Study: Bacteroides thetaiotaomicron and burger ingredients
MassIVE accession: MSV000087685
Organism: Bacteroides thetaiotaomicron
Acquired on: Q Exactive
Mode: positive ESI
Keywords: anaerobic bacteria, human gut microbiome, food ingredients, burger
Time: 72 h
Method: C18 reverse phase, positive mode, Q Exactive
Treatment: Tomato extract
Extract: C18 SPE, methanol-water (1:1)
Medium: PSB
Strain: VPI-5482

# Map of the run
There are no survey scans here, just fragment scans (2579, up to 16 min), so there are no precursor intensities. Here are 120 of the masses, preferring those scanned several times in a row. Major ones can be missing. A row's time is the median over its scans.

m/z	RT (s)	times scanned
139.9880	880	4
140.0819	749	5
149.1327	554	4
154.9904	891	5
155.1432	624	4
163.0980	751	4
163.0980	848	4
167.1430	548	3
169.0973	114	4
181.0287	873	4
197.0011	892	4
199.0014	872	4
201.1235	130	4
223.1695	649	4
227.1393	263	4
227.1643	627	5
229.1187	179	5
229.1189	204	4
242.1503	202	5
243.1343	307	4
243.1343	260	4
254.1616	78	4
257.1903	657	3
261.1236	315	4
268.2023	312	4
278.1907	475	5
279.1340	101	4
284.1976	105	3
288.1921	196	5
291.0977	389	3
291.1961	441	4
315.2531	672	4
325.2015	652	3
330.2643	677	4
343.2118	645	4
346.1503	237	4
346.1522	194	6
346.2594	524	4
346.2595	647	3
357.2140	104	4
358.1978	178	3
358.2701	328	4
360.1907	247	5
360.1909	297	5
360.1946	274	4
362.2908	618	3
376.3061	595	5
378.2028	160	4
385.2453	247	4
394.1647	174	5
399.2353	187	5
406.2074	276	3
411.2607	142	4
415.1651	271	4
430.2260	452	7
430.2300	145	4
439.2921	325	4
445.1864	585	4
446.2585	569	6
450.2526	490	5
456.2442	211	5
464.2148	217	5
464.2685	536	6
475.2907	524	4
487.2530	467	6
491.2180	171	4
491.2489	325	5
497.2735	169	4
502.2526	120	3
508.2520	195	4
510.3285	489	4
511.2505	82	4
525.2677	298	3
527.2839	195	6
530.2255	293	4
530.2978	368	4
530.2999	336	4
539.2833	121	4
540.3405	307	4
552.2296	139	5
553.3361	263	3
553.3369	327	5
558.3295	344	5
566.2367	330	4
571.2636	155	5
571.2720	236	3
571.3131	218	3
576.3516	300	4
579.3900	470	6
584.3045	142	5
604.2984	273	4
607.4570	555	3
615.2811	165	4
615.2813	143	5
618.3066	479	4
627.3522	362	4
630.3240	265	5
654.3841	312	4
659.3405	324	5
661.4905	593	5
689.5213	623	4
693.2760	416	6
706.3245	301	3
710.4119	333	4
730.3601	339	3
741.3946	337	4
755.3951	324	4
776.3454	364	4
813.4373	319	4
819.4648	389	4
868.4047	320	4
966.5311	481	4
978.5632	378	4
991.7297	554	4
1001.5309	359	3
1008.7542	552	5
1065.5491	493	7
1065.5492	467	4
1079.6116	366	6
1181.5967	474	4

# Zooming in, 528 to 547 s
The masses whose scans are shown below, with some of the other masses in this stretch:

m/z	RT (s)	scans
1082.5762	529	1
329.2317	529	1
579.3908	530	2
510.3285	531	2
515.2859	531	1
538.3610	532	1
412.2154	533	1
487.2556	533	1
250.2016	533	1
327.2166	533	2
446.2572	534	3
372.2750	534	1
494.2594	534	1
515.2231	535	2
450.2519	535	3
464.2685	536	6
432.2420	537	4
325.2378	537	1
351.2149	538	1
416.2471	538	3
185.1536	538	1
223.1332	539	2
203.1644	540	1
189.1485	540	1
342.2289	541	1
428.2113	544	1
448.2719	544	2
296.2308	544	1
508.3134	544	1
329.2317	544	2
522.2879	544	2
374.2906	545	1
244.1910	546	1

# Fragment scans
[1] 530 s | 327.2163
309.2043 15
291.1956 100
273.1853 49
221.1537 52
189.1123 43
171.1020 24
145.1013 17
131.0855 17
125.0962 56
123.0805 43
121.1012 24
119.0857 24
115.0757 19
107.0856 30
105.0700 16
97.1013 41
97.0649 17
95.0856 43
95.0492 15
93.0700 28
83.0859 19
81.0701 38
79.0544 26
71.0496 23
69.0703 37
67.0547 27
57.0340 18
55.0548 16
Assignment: The ion is C18H31O5+.

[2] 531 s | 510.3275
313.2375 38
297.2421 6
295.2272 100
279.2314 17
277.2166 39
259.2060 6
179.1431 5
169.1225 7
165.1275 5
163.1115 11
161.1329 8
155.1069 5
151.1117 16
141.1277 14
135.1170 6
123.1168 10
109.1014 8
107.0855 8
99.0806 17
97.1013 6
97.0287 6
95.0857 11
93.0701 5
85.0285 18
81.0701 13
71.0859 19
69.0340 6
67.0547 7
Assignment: C24H48NO10+; most likely C24H44O10 as [M+NH4]+. No structure assigned.

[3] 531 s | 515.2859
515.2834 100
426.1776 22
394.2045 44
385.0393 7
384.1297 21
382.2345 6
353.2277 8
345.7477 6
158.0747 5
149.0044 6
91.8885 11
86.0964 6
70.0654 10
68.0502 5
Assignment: Small ions: 86.0964 C5H12N+, 70.0654 C4H8N+, 68.0502 C4H6N+. Often a marker: 70.0654 (proline immonium); isomers are possible.

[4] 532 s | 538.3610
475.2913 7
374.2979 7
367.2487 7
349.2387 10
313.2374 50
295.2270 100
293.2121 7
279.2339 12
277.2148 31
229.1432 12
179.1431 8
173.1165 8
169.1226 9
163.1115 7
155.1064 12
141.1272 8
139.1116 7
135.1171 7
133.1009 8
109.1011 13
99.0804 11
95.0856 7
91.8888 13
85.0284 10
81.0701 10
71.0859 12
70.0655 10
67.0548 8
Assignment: Small ions: 109.1011 C8H13+, 99.0804 C6H11O+, 81.0701 C6H9+, 71.0859 C5H11+, 70.0655 C4H8N+.

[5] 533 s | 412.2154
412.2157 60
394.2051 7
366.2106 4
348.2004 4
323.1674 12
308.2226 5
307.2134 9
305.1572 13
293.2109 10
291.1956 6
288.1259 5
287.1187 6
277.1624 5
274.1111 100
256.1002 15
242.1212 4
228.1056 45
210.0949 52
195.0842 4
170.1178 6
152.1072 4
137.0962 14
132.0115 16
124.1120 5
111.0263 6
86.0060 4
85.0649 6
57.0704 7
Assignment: C21H34NO5S+; most likely C21H33NO5S as [M+H]+. No structure assigned. Likely class: Carboxylic acids and derivatives.

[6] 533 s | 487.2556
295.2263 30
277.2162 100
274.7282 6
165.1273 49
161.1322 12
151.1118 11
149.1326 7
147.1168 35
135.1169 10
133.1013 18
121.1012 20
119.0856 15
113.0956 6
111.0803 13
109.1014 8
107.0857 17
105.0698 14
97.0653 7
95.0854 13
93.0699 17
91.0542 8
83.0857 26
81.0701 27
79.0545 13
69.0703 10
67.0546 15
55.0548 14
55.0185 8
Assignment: The ion is C24H39O10+.

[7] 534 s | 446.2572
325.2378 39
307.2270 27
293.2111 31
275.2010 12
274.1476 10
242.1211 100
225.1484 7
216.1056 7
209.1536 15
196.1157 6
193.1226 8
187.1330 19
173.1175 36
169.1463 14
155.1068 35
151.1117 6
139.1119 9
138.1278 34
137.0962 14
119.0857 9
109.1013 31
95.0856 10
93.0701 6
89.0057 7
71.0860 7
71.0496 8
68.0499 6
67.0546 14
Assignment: Small ions: 173.1175 C9H17O3+, 155.1068 C9H15O2+, 138.1278 C9H16N+, 137.0962 C9H13O+, 109.1013 C8H13+. Tentative formulas, best first: C22H40NO6S+ 0.84.

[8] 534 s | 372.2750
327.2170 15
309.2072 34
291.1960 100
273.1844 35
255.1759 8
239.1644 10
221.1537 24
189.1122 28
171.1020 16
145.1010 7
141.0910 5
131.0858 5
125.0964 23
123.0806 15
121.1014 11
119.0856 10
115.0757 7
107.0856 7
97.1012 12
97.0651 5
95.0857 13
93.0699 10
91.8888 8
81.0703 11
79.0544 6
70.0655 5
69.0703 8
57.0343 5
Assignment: The ion is C20H38NO5+. Another ion of the same compound would help confirm this.

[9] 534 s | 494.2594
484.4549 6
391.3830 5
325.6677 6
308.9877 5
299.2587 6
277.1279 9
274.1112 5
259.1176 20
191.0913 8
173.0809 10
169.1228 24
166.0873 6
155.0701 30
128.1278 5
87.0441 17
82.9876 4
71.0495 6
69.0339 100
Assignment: Best ion formula, uncertain: C22H40NO11+.
Chance of each structure for C22H36O11 [M+NH4]+: CCOC(=O)CC(C)OC(=O)CC(C)OC(=O)CC(C)OC(=O)CC(C)OC(=O)CC(C)O (in silico) (13%); something else (87%)

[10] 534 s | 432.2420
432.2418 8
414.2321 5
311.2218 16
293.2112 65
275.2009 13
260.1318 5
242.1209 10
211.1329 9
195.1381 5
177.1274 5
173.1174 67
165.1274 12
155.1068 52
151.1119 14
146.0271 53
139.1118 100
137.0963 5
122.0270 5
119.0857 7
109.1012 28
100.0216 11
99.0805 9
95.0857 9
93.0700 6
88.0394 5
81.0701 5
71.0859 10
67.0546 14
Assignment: Best ion formula, uncertain: C21H38NO6S+. Another ion of the same compound would help confirm this.

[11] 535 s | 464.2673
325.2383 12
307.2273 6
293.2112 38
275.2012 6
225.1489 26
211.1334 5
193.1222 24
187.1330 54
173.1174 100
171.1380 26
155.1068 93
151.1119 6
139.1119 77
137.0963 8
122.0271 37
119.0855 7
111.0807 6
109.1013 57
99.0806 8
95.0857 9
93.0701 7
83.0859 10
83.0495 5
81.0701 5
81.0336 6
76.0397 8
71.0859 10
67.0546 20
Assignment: Small ions: 173.1174 C9H17O3+, 171.1380 C10H19O2+, 155.1068 C9H15O2+, 139.1119 C9H15O+, 109.1013 C8H13+. Tentative formulas, best first: C22H42NO7S+ 0.18.

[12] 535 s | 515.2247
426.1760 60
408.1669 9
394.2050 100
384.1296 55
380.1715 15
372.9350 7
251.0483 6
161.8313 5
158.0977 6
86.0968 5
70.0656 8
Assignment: Small ions: 86.0968 C5H12N+, 70.0656 C4H8N+.

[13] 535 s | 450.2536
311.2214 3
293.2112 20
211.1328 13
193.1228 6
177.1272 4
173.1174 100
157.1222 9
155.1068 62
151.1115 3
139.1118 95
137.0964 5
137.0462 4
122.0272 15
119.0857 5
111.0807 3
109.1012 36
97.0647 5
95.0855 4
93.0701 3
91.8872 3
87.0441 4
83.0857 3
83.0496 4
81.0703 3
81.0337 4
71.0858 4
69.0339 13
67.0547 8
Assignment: C21H40NO7S+; most likely C21H39NO7S as [M+H]+. No structure assigned.

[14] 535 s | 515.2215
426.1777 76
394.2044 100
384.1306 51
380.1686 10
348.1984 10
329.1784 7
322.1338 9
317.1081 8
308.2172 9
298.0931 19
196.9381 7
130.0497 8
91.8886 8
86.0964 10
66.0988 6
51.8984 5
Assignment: Small ions: 130.0497 C5H8NO3+, 86.0964 C5H12N+. Tentative formulas, best first: C27H35N2O6S+ 0.32.

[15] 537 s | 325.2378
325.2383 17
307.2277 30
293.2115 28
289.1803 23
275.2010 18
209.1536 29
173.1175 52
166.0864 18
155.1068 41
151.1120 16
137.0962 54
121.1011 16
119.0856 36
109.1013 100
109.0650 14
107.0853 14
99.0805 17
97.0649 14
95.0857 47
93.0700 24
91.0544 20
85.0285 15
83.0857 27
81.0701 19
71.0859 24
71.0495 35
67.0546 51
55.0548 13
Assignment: The ion is C19H33O4+.

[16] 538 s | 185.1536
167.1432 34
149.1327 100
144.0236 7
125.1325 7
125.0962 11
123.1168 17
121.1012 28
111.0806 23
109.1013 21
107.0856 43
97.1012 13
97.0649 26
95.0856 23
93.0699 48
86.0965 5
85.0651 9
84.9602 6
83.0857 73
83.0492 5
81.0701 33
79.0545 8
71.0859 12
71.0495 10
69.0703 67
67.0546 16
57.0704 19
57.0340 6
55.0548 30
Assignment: [M+H]+ of C11H20O2. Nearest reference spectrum delta-Undecalactone, CCCCCCC1CCCC(=O)O1; the fit is partial, so an isomer is as likely. The isomer gamma-Undecalactone (CCCCCCCC1CCC(=O)O1) fits about as well. Class: Organoheterocyclic compounds / Lactones.

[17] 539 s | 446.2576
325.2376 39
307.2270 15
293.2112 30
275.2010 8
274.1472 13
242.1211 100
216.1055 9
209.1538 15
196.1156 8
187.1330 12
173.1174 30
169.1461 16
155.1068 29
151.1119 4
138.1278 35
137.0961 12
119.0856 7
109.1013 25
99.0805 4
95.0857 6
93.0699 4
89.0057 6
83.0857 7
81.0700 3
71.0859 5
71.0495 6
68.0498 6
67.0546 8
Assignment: Small ions: 173.1174 C9H17O3+, 155.1068 C9H15O2+, 138.1278 C9H16N+, 137.0961 C9H13O+, 109.1013 C8H13+. Tentative formulas, best first: C22H40NO6S+ 0.83.

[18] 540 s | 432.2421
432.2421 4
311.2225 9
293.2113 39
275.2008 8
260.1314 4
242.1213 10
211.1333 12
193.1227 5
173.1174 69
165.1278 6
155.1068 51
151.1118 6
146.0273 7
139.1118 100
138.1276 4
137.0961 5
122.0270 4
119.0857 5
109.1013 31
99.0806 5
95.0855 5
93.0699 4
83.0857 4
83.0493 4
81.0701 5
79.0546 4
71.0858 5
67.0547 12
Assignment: Best ion formula, uncertain: C21H38NO6S+. Another ion of the same compound would help confirm this.

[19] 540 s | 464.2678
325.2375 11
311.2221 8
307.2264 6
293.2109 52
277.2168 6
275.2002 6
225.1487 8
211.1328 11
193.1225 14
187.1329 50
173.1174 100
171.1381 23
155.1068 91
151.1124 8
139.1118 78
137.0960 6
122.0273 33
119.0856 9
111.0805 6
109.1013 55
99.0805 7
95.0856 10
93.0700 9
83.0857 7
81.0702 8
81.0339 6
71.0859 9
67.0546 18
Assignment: Small ions: 173.1174 C9H17O3+, 171.1381 C10H19O2+, 155.1068 C9H15O2+, 139.1118 C9H15O+, 109.1013 C8H13+. Tentative formulas, best first: C22H42NO7S+ 0.36.

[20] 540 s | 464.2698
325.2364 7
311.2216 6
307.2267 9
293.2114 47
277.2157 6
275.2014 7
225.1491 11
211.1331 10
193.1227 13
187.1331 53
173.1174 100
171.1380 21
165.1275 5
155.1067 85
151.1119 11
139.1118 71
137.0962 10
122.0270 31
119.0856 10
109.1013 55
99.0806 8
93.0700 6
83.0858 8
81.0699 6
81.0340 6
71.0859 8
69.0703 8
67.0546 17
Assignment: Small ions: 173.1174 C9H17O3+, 171.1380 C10H19O2+, 155.1067 C9H15O2+, 139.1118 C9H15O+, 109.1013 C8H13+.

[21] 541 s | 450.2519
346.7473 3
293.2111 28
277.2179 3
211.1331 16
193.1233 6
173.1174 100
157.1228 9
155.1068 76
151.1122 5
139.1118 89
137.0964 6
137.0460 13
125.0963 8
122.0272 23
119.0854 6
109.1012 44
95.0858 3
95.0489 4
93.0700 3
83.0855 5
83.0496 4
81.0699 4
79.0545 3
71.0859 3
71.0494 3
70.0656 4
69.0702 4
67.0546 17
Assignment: C21H40NO7S+; most likely C21H39NO7S as [M+H]+. No structure assigned.

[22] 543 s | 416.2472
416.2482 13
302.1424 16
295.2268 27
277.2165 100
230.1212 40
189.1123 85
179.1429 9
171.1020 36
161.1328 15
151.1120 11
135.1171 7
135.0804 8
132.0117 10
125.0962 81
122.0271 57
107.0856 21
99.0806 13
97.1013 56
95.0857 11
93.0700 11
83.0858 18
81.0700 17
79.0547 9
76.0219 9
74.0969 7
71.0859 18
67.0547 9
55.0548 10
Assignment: C21H38NO5S+; most likely C21H37NO5S as [M+H]+. No structure assigned.
Chance of each structure for C21H37NO5S [M+H]+: CCCCCC=CC(CC(=O)CCCCCCCC(=O)O)SCC(N)C(=O)O (in silico) (15%); something else (85%)

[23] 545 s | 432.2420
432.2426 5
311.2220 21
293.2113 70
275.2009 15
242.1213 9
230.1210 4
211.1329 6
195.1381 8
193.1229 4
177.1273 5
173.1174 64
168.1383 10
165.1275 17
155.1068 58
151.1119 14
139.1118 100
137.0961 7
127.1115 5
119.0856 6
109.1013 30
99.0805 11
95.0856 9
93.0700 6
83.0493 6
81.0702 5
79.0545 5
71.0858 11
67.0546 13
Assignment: Best ion formula, uncertain: C21H38NO6S+. Another ion of the same compound would help confirm this.

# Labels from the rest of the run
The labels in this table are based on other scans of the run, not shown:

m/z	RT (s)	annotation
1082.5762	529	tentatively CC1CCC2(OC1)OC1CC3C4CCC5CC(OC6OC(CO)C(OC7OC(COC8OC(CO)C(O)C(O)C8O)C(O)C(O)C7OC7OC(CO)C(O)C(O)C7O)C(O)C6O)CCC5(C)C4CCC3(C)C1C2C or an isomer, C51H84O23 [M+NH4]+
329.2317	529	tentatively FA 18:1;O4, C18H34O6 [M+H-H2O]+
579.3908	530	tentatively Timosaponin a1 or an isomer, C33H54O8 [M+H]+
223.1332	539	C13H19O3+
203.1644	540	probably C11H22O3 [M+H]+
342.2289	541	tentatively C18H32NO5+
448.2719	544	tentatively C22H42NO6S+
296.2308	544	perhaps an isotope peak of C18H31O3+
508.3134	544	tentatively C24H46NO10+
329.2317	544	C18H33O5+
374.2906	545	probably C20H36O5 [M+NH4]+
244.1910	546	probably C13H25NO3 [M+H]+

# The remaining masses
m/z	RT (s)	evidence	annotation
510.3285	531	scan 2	probably C24H44O10 [M+NH4]+
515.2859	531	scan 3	unlabelled
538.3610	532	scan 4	unlabelled
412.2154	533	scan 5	probably C21H33NO5S [M+H]+
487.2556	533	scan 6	C24H39O10+
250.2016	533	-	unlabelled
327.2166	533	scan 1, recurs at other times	C18H31O5+ (perhaps background, or a peak's tail)
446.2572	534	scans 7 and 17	unlabelled
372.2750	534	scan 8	probably C20H38NO5+
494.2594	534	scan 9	tentatively C22H40NO11+
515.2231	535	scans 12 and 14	unlabelled
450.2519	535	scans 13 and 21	probably C21H39NO7S [M+H]+
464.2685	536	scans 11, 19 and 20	unlabelled
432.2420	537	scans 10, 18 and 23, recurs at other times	tentatively C21H38NO6S+ (perhaps background, or a peak's tail)
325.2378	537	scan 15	C19H33O4+
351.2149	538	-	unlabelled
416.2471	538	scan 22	probably C21H37NO5S [M+H]+
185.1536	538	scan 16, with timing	tentatively delta-Undecalactone or an isomer, C11H20O2 [M+H]+, though it may just be [M+H-H2O]+ of the molecule that gives 203.1644 (C11H22O3)
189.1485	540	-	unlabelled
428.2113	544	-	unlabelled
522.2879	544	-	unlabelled